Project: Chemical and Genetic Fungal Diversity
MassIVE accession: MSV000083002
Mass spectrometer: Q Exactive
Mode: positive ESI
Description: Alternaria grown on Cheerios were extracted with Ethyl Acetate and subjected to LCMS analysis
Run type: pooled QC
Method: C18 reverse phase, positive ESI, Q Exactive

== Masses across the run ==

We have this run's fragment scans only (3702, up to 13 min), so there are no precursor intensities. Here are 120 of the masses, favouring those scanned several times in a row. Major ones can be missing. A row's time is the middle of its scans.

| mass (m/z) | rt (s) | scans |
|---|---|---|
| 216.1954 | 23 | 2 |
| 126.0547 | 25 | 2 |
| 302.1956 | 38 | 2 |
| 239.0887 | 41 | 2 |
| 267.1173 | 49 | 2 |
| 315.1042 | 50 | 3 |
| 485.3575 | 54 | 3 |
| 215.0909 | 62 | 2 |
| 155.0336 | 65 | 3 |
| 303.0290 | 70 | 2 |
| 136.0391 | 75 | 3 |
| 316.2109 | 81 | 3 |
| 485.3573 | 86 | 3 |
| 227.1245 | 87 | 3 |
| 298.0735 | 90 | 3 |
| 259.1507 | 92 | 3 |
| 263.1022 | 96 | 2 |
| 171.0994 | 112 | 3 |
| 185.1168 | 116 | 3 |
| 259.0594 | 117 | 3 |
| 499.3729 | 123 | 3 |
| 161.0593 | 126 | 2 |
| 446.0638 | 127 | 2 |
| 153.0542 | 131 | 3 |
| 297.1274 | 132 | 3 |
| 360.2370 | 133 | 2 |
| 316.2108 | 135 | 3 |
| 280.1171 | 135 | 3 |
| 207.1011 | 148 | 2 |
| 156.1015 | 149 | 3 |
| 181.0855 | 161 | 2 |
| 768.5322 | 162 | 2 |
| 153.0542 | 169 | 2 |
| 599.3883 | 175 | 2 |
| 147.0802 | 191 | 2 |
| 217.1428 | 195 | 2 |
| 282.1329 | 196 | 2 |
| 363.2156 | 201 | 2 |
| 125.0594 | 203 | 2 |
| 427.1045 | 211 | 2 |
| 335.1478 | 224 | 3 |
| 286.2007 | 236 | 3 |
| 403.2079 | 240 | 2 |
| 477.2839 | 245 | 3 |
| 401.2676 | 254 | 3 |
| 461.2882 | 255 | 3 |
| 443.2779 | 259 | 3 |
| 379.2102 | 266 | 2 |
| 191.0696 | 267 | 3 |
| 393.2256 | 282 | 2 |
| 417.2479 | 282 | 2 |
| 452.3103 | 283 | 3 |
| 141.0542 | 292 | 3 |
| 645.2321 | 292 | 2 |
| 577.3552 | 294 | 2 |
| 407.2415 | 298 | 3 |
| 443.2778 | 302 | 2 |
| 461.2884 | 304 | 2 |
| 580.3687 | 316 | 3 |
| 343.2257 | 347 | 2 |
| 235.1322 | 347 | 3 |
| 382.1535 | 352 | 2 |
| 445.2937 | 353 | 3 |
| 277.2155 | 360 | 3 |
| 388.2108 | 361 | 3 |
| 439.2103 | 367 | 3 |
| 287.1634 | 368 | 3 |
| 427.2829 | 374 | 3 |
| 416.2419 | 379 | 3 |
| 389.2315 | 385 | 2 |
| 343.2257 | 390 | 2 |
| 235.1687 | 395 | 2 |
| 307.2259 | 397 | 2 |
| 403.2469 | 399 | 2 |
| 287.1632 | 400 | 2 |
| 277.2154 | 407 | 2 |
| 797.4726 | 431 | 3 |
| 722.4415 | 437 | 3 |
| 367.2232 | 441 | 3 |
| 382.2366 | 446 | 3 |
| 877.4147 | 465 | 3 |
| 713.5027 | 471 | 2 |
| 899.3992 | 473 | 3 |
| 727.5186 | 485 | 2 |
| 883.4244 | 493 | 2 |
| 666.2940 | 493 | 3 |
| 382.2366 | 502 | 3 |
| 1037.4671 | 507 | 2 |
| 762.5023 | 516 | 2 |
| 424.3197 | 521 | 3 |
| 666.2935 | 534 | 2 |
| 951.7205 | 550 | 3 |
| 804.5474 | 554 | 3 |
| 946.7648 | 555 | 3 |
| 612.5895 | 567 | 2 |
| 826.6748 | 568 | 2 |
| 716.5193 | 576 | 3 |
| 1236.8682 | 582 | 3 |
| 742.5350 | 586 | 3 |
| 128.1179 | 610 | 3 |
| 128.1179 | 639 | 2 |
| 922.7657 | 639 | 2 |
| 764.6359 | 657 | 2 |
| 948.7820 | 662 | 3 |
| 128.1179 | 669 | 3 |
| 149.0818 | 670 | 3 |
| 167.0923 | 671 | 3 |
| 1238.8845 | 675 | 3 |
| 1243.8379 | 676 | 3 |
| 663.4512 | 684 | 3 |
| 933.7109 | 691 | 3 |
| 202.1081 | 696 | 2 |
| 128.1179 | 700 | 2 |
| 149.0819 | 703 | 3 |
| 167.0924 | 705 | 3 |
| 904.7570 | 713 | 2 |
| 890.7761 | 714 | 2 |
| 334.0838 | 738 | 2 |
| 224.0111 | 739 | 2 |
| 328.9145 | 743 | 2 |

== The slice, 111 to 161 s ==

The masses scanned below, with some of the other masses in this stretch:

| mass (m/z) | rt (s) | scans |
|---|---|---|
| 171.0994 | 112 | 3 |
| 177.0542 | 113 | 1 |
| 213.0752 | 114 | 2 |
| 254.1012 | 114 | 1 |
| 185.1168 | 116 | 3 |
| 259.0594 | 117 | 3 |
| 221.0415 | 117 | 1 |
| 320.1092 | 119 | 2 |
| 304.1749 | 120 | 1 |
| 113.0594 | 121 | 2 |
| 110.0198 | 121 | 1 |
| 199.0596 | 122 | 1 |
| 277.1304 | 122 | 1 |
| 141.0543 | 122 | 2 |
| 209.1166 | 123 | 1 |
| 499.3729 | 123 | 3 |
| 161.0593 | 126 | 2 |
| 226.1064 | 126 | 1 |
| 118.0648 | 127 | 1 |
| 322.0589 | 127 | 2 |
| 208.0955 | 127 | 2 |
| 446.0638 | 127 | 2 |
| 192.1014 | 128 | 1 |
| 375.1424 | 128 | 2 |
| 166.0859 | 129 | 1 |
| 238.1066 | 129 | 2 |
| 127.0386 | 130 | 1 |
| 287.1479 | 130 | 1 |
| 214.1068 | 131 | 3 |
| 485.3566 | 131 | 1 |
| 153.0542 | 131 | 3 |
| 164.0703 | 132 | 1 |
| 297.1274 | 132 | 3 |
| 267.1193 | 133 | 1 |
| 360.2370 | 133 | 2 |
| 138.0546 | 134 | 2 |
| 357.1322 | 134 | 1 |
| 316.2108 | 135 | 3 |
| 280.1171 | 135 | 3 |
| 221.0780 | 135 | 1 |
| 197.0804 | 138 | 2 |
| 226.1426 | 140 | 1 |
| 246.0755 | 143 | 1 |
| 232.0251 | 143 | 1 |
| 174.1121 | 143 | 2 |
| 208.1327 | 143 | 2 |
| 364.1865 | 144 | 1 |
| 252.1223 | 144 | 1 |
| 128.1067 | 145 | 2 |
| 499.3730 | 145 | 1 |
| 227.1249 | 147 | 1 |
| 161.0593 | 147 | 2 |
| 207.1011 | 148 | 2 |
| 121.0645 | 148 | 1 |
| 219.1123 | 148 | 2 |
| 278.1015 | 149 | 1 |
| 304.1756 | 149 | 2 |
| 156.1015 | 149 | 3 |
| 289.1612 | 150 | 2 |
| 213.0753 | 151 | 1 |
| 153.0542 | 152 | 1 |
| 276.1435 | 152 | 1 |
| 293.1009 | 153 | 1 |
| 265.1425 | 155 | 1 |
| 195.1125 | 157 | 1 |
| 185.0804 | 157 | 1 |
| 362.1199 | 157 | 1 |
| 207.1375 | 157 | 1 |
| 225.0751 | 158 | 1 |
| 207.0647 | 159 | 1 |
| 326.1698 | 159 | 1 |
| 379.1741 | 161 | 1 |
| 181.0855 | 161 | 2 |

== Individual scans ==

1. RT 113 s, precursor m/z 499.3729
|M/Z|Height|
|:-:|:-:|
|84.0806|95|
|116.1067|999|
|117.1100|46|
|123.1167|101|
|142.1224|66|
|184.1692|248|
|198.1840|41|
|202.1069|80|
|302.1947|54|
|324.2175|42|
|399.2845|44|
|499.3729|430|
C27H51N2O6+; most likely C27H50N2O6 as [M+H]+. No structure assigned.
Assigned peaks: 84.0806 C5H10N+; 116.1067 C6H14NO+; 123.1167 C9H15+; 142.1224 C8H16NO+; 184.1692 C11H22NO+; 198.1840 C12H24NO+; 202.1069 C9H16NO4+; 302.1947 C15H28NO5+; 399.2845 C21H39N2O5+; 499.3729 C27H51N2O6+ (precursor)

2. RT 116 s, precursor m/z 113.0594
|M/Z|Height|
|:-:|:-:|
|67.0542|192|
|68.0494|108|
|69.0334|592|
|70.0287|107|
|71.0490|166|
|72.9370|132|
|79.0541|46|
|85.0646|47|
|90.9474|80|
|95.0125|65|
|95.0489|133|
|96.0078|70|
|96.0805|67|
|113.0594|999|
The ion is C6H9O2+.
Chance of each structure for C6H10O3 [M+H-H2O]+: 0.14 (Hydroxyethyl)methacrylate, C=C(C)C(=O)OCCO; 0.86 none of these
Assigned peaks: 67.0542 C5H7+ (loss of CH2O2); 69.0334 C4H5O+ (loss of C2H4O); 71.0490 C4H7O+ (loss of C2H2O); 85.0646 C5H9O+ (loss of CO); 95.0489 C6H7O+ (loss of H2O); 113.0594 C6H9O2+ (precursor)

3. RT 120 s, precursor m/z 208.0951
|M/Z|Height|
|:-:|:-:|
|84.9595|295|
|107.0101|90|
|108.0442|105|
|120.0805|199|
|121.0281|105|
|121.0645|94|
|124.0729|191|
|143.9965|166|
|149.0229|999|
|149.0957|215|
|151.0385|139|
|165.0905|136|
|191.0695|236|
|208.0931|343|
Neutral losses: NH3 to 191.0695, HNCO to 165.0905, C3H9N to 149.0229. Low-mass fragments fit 149.0957 C10H13O+, 121.0645 C8H9O+, 120.0805 C8H10N+, 108.0442 C6H6NO+. No confident formula. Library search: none.

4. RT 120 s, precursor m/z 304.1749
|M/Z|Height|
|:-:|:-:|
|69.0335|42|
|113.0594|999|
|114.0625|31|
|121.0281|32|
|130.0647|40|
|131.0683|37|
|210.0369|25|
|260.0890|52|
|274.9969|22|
[M+NH4]+ of C14H22O6; a weak lead is C=C(C)C(=O)OCCOCCOCCOC(=O)C(=C)C or something close to it.
Chance of each structure for C14H22O6 [M+NH4]+: 0.43 C=C(C)C(=O)OCCOCCOCCOC(=O)C(=C)C; 0.57 none of these
Assigned peaks: 69.0335 C4H5O+; 113.0594 C6H9O2+

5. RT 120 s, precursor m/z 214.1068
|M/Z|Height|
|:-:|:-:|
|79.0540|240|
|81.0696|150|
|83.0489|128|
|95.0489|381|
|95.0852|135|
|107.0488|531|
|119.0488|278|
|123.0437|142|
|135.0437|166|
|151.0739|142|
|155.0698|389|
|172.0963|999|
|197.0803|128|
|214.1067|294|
The ion is C10H16NO4+.
Assigned peaks: 79.0540 C6H7+; 81.0696 C6H9+; 83.0489 C5H7O+; 95.0489 C6H7O+; 95.0852 C7H11+; 107.0488 C7H7O+; 119.0488 C8H7O+; 123.0437 C7H7O2+ (loss of C3H9NO2); 135.0437 C8H7O2+; 155.0698 C8H11O3+ (loss of C2H5NO); 172.0963 C8H14NO3+ (loss of C2H2O); 197.0803 C10H13O4+ (loss of NH3); 214.1067 C10H16NO4+ (precursor)

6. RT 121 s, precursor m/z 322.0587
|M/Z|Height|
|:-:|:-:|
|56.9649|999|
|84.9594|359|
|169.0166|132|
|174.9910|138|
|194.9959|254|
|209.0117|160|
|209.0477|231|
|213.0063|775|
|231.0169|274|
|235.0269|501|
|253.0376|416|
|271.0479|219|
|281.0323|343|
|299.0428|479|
Likely calcium adduct ion: CaC13H16NO6+.

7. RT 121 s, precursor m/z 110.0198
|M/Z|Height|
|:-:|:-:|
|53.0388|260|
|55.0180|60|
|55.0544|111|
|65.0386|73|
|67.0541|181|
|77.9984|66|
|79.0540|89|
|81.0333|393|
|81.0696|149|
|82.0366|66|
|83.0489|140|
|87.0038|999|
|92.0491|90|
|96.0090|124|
Low-mass fragments fit 65.0386 C5H5+, 55.0180 C3H3O+. No confident formula. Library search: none.

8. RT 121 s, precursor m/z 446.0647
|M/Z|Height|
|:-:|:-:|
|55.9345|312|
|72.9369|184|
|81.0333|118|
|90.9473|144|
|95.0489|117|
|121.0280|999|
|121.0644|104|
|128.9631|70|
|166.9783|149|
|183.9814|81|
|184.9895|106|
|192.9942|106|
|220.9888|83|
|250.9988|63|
Low-mass fragments fit 121.0644 C8H9O+, 95.0489 C6H7O+, 81.0333 C5H5O+. No confident formula. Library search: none.

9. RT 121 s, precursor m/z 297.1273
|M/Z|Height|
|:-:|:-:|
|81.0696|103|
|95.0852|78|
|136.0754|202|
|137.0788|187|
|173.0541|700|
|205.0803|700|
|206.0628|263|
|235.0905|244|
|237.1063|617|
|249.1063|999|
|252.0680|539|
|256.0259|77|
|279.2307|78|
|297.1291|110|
Best ion formula, uncertain: C9H18N6NaO4+.
Chance of each structure for C9H18N6O4 [M+Na]+: 0.08 COCNc1nc(NCOC)nc(N(CO)CO)n1; 0.07 COCN(COC)c1nc(N)nc(N(CO)CO)n1; 0.07 COCN(CO)c1nc(N)nc(N(CO)COC)n1 (in silico); 0.78 none of these
Assigned peaks: 137.0788 C4H10N4Na+; 205.0803 C6H10N6NaO+ (loss of C3H8O3); 235.0905 C7H12N6NaO2+ (loss of C2H6O2); 237.1063 C7H14N6NaO2+ (loss of C2H4O2); 249.1063 C8H14N6NaO2+ (loss of CH4O2); 297.1291 C9H18N6NaO4+ (precursor)

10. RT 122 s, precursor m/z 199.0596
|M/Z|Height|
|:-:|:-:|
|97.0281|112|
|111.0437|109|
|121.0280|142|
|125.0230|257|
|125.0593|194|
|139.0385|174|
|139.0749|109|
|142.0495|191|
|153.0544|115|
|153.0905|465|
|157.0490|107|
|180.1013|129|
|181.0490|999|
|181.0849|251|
C9H11O5+; most likely C9H10O5 as [M+H]+. No structure assigned.
Assigned peaks: 97.0281 C5H5O2+; 111.0437 C6H7O2+ (loss of C3H4O3); 121.0280 C7H5O2+ (loss of C2H6O3); 125.0230 C6H5O3+ (loss of C3H6O2); 125.0593 C7H9O2+ (loss of C2H2O3); 139.0385 C7H7O3+ (loss of C2H4O2); 153.0544 C8H9O3+ (loss of CH2O2); 157.0490 C7H9O4+ (loss of C2H2O); 181.0490 C9H9O4+ (loss of H2O)

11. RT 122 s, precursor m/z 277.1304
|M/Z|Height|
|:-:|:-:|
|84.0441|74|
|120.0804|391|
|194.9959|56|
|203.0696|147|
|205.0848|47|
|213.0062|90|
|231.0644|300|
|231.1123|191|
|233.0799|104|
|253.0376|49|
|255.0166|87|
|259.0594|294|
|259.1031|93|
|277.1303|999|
C16H18N2NaO+; most likely C16H18N2O as [M+Na]+. No structure assigned. Another ion of the same compound would help confirm this.
Assigned peaks: 84.0441 C4H6NO+; 120.0804 C8H10N+; 203.0696 C13H10NNa+•; 205.0848 C13H12NNa+•; 233.0799 C14H12NNaO+•; 277.1303 C16H18N2NaO+ (precursor)

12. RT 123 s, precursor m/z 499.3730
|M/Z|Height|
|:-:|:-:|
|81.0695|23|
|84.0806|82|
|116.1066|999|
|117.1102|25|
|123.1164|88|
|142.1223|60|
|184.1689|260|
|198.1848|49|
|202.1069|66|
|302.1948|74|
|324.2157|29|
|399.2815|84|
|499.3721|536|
C27H51N2O6+; most likely C27H50N2O6 as [M+H]+. No structure assigned.
Assigned peaks: 84.0806 C5H10N+; 116.1066 C6H14NO+; 123.1164 C9H15+; 142.1223 C8H16NO+; 184.1689 C11H22NO+; 198.1848 C12H24NO+; 202.1069 C9H16NO4+; 302.1948 C15H28NO5+; 499.3721 C27H51N2O6+ (precursor)

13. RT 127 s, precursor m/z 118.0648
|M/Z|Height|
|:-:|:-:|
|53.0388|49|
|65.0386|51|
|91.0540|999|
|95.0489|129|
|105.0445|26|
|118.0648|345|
The ion is C8H8N+.
Assigned peaks: 53.0388 C4H5+ (loss of C4H3N); 65.0386 C5H5+ (loss of C3H3N); 91.0540 C7H7+ (loss of HCN); 118.0648 C8H8N+ (precursor)

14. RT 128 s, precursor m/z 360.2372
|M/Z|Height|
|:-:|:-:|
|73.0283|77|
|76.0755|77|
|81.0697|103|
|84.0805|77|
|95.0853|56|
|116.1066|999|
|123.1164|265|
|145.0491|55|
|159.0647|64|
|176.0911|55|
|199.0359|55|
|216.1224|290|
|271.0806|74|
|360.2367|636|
C18H34NO6+; most likely C18H33NO6 as [M+H]+. No structure assigned.
Assigned peaks: 73.0283 C3H5O2+; 76.0755 C3H10NO+; 81.0697 C6H9+; 84.0805 C5H10N+; 95.0853 C7H11+; 116.1066 C6H14NO+; 123.1164 C9H15+; 145.0491 C6H9O4+; 159.0647 C7H11O4+; 176.0911 C7H14NO4+; 216.1224 C10H18NO4+; 360.2367 C18H34NO6+ (precursor)

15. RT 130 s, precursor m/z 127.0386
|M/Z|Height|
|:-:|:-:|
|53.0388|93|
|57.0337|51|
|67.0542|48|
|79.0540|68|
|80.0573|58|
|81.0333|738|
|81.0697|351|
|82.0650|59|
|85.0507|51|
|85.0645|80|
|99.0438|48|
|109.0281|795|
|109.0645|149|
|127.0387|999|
The ion is C6H7O3+.
Assigned peaks: 53.0388 C4H5+ (loss of C2H2O3); 57.0337 C3H5O+ (loss of C3H2O2); 81.0333 C5H5O+ (loss of CH2O2); 99.0438 C5H7O2+ (loss of CO); 109.0281 C6H5O2+ (loss of H2O); 127.0387 C6H7O3+ (precursor)

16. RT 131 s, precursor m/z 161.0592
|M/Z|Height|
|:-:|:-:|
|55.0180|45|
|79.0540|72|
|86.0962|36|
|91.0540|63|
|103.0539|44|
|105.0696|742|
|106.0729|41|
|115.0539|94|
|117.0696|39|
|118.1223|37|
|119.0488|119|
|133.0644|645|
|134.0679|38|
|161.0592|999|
The ion is C10H9O2+.
Chance of each structure for C10H8O2 [M+H]+: 0.09 Viburtinal, Cc1cocc2c(C=O)ccc1-2; 0.04 3-methyl-1-benzofuran-7-carbaldehyde, Cc1coc2c(C=O)cccc12; 0.87 none of these
Assigned peaks: 55.0180 C3H3O+; 79.0540 C6H7+ (loss of C4H2O2); 91.0540 C7H7+ (loss of C3H2O2); 103.0539 C8H7+ (loss of C2H2O2); 105.0696 C8H9+ (loss of C2O2); 115.0539 C9H7+ (loss of CH2O2); 117.0696 C9H9+ (loss of CO2); 119.0488 C8H7O+ (loss of C2H2O); 133.0644 C9H9O+ (loss of CO); 161.0592 C10H9O2+ (precursor)

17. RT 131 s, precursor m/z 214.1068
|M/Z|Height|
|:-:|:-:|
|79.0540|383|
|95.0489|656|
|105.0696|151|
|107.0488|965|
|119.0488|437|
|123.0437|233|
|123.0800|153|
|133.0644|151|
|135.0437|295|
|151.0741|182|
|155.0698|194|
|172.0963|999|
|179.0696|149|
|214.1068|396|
The ion is C10H16NO4+.
Assigned peaks: 79.0540 C6H7+; 95.0489 C6H7O+; 105.0696 C8H9+; 107.0488 C7H7O+; 119.0488 C8H7O+; 123.0437 C7H7O2+ (loss of C3H9NO2); 123.0800 C8H11O+ (loss of C2H5NO3); 133.0644 C9H9O+; 135.0437 C8H7O2+; 151.0741 C9H11O2+ (loss of CH5NO2); 155.0698 C8H11O3+ (loss of C2H5NO); 172.0963 C8H14NO3+ (loss of C2H2O); 179.0696 C10H11O3+ (loss of H2O + NH3); 214.1068 C10H16NO4+ (precursor)

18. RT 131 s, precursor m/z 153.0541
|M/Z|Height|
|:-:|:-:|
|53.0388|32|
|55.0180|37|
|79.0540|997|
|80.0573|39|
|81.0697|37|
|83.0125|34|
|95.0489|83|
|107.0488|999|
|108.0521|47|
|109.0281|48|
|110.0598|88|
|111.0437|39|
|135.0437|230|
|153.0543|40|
The ion is C8H9O3+.
Assigned peaks: 79.0540 C6H7+ (loss of C2H2O3); 95.0489 C6H7O+ (loss of C2H2O2); 107.0488 C7H7O+ (loss of CH2O2); 109.0281 C6H5O2+ (loss of C2H4O); 135.0437 C8H7O2+ (loss of H2O); 153.0543 C8H9O3+ (precursor)

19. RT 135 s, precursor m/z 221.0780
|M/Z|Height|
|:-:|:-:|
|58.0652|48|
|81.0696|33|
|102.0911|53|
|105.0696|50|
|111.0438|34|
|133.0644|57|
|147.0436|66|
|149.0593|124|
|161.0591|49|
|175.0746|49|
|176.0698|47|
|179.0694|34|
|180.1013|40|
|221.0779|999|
C10H14NaO4+; most likely C10H14O4 as [M+Na]+. No structure assigned.
Assigned peaks: 81.0696 C6H9+; 105.0696 C8H9+; 111.0438 C6H7O2+; 133.0644 C9H9O+; 147.0436 C9H7O2+; 149.0593 C9H9O2+; 161.0591 C10H9O2+; 179.0694 C10H11O3+; 221.0779 C10H14NaO4+ (precursor)

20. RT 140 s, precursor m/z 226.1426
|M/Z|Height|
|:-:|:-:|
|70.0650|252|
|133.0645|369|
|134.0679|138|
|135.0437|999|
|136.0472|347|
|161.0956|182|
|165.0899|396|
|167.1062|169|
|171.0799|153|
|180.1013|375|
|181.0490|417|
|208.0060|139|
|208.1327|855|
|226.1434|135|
The ion is C12H20NO3+.
Assigned peaks: 70.0650 C4H8N+; 133.0645 C9H9O+; 161.0956 C11H13O+; 165.0899 C10H13O2+ (loss of C2H7NO); 167.1062 C10H15O2+ (loss of C2H5NO); 180.1013 C10H14NO2+ (loss of C2H6O); 208.1327 C12H18NO2+ (loss of H2O); 226.1434 C12H20NO3+ (precursor)

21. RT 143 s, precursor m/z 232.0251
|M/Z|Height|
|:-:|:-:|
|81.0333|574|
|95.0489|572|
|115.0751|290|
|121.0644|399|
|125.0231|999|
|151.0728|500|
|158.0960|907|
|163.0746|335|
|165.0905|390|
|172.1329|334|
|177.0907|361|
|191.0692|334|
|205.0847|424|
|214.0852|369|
Low-mass fragments fit 95.0489 C6H7O+. No confident formula. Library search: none.

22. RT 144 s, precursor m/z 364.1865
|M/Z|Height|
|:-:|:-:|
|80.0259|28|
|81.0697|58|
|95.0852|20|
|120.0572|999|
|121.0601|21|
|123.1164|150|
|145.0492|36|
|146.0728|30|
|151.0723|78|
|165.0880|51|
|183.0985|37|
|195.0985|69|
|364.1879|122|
C17H31ClNO5+; most likely C17H30ClNO5 as [M+H]+. No structure assigned.
Chance of each structure for C17H30ClNO5 [M+H]+: 0.18 CC1(C)CC(OC(=O)CCC(=O)OCCO)CC(C)(C)N1CCCl (in silico); 0.82 none of these
Assigned peaks: 81.0697 C6H9+; 120.0572 C5H11ClN+; 123.1164 C9H15+; 364.1879 C17H31ClNO5+ (precursor)

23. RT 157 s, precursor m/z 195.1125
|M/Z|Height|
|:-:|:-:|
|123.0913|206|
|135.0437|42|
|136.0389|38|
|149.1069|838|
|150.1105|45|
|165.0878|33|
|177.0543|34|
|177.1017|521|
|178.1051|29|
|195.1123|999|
The ion is C10H15N2O2+.
Chance of each structure for C10H14N2O2 [M+H]+: 0.11 3-ethyl-4-(1H-imidazol-5-ylmethyl)oxolan-2-one, CCC1C(=O)OCC1Cc1cnc[nH]1; 0.07 Laccarin, CC(O)=C1C(O)=NC2C1=NCCC2C; 0.04 3-(4,5,6,7-tetrahydro-1H-benzimidazol-2-yl)propanoic acid, O=C(O)CCc1nc2c([nH]1)CCCC2; 0.78 none of these
Assigned peaks: 123.0913 C7H11N2+ (loss of C3H4O2); 135.0437 C8H7O2+ (loss of C2H8N2); 136.0389 C7H6NO2+ (loss of C3H9N); 149.1069 C9H13N2+ (loss of CH2O2); 177.1017 C10H13N2O+ (loss of H2O); 195.1123 C10H15N2O2+ (precursor)

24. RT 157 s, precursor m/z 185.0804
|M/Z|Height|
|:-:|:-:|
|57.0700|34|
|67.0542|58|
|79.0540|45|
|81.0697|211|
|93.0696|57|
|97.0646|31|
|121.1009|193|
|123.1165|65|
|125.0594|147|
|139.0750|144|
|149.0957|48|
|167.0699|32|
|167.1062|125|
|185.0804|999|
C9H13O4+; most likely C9H12O4 as [M+H]+. No structure assigned.
Assigned peaks: 57.0700 C4H9+; 67.0542 C5H7+; 79.0540 C6H7+; 81.0697 C6H9+; 93.0696 C7H9+ (loss of C2H4O4); 97.0646 C6H9O+ (loss of C3H4O3); 125.0594 C7H9O2+ (loss of C2H4O2); 139.0750 C8H11O2+ (loss of CH2O2); 167.0699 C9H11O3+ (loss of H2O); 185.0804 C9H13O4+ (precursor)

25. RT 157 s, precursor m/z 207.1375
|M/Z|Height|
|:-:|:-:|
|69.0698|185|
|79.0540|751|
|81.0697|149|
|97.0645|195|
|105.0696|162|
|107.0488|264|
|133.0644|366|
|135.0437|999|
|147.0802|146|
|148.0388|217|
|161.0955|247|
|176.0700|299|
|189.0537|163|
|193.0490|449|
The ion is C13H19O2+. Possibly formed in the source.
Assigned peaks: 69.0698 C5H9+; 79.0540 C6H7+; 81.0697 C6H9+; 97.0645 C6H9O+; 105.0696 C8H9+; 107.0488 C7H7O+; 133.0644 C9H9O+ (loss of C4H10O); 135.0437 C8H7O2+ (loss of C5H12); 147.0802 C10H11O+ (loss of C3H8O); 161.0955 C11H13O+ (loss of C2H6O)

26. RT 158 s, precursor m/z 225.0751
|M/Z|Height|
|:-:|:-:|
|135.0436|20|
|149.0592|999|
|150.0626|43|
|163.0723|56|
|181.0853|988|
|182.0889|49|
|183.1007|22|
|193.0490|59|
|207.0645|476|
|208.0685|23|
C11H13O5+; most likely C11H12O5 as [M+H]+. No structure assigned.
Assigned peaks: 149.0592 C9H9O2+ (loss of C2H4O3); 181.0853 C10H13O3+ (loss of CO2); 193.0490 C10H9O4+ (loss of CH4O); 207.0645 C11H11O4+ (loss of H2O)

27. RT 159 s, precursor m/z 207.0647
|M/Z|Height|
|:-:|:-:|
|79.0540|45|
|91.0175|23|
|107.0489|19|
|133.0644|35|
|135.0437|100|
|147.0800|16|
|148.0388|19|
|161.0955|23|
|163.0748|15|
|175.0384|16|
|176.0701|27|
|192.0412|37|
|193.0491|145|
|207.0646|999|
The ion is C11H11O4+.
Assigned peaks: 79.0540 C6H7+; 107.0489 C7H7O+; 133.0644 C9H9O+ (loss of C2H2O3); 135.0437 C8H7O2+ (loss of C3H4O2); 163.0748 C10H11O2+ (loss of CO2); 175.0384 C10H7O3+ (loss of CH4O); 192.0412 C10H8O4+•; 193.0491 C10H9O4+ (loss of CH2); 207.0646 C11H11O4+ (precursor)

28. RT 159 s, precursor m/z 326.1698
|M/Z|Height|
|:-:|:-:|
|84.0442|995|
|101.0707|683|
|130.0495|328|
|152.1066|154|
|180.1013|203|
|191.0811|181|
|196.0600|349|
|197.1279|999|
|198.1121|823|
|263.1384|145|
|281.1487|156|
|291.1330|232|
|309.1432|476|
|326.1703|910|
The ion is C15H24N3O5+.
Assigned peaks: 84.0442 C4H6NO+; 101.0707 C4H9N2O+; 130.0495 C5H8NO3+; 152.1066 C9H14NO+; 180.1013 C10H14NO2+; 191.0811 C10H11N2O2+; 196.0600 C9H10NO4+; 197.1279 C10H17N2O2+; 198.1121 C10H16NO3+; 263.1384 C14H19N2O3+ (loss of CH5NO2); 281.1487 C14H21N2O4+ (loss of CH3NO); 291.1330 C15H19N2O4+ (loss of H2O + NH3); 309.1432 C15H21N2O5+ (loss of NH3); 326.1703 C15H24N3O5+ (precursor)

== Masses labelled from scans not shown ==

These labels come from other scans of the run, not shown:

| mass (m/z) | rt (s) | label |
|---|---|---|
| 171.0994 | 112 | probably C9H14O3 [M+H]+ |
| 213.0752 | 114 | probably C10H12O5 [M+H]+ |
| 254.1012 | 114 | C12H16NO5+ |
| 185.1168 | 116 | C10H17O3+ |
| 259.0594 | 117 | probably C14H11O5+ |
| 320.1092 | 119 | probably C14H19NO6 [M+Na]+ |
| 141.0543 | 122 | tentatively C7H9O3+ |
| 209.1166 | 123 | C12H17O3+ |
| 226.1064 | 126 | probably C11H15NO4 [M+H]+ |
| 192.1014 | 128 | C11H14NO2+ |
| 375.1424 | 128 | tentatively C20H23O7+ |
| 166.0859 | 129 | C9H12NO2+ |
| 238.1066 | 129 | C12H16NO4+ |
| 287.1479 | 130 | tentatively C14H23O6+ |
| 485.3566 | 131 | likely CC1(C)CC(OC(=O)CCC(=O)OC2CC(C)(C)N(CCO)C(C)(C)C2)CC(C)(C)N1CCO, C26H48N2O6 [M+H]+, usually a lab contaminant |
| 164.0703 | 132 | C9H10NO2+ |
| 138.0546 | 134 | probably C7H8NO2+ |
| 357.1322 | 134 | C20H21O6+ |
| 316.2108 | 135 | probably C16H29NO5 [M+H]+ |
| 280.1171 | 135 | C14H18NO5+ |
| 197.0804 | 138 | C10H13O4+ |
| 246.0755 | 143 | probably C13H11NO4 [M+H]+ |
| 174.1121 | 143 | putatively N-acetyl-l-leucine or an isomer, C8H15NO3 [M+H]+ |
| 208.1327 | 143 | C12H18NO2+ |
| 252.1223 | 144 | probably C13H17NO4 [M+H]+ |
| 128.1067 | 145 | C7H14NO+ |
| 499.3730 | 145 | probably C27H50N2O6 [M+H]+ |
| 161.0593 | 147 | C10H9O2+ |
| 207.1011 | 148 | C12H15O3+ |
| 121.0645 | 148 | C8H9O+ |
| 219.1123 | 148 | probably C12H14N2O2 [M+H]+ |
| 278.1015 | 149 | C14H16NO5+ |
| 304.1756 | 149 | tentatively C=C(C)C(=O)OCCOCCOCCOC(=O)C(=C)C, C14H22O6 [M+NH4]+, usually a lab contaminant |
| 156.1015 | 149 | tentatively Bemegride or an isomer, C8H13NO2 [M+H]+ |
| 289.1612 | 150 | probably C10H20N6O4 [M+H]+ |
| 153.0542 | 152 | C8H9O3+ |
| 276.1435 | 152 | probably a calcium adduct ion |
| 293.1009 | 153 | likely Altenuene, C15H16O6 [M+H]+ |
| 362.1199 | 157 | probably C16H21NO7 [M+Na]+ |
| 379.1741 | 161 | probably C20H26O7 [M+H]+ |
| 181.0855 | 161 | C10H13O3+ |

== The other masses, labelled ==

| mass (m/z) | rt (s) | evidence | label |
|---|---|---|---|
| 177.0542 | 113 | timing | probably [M+H-2H2O]+ of the molecule that gives 213.0752 (C10H12O5) |
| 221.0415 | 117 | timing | probably [M+Na]+ of the molecule that gives 199.0596 (C9H10O5) |
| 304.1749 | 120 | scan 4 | tentatively C=C(C)C(=O)OCCOCCOCCOC(=O)C(=C)C or an isomer, C14H22O6 [M+NH4]+, usually a lab contaminant |
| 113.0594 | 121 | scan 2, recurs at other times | C6H9O2+ (perhaps background, or a peak's tail) |
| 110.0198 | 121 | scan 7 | unknown |
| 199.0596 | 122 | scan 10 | probably C9H10O5 [M+H]+ |
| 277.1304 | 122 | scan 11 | probably C16H18N2O [M+Na]+ |
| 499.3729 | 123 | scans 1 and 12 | probably C27H50N2O6 [M+H]+ |
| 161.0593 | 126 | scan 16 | C10H9O2+ |
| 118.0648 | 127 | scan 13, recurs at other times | C8H8N+ (perhaps background, or a peak's tail) |
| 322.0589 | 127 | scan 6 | probably a calcium adduct ion |
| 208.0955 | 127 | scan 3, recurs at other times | unknown (perhaps background, or a peak's tail) |
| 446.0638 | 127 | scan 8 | unknown |
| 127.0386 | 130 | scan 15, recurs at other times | C6H7O3+ (perhaps background, or a peak's tail) |
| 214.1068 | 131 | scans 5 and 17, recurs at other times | C10H16NO4+ (perhaps background, or a peak's tail) |
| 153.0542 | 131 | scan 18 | C8H9O3+ |
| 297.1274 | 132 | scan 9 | tentatively C9H18N6NaO4+ |
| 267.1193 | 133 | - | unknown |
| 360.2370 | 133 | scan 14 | probably C18H33NO6 [M+H]+ |
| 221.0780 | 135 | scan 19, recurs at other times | probably C10H14O4 [M+Na]+ (perhaps background, or a peak's tail) |
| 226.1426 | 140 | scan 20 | C12H20NO3+ |
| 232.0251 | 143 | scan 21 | unknown |
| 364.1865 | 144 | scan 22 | probably C17H30ClNO5 [M+H]+ |
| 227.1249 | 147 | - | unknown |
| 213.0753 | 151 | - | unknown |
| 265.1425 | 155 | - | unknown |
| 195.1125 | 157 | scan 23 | C10H15N2O2+ |
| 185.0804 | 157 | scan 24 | probably C9H12O4 [M+H]+ |
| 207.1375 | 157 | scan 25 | C13H19O2+ |
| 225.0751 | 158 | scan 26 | probably C11H12O5 [M+H]+ |
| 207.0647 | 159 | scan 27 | C11H11O4+ |
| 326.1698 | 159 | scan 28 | C15H24N3O5+ |

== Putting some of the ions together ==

- At 114 s, 2 masses probably come from one molecule, C10H12O5: 213.0752 [M+H]+ and 177.0542 [M+H-2H2O]+.
- At 122 s, 2 masses probably come from one molecule, C9H10O5: 199.0596 [M+H]+ and 221.0415 [M+Na]+.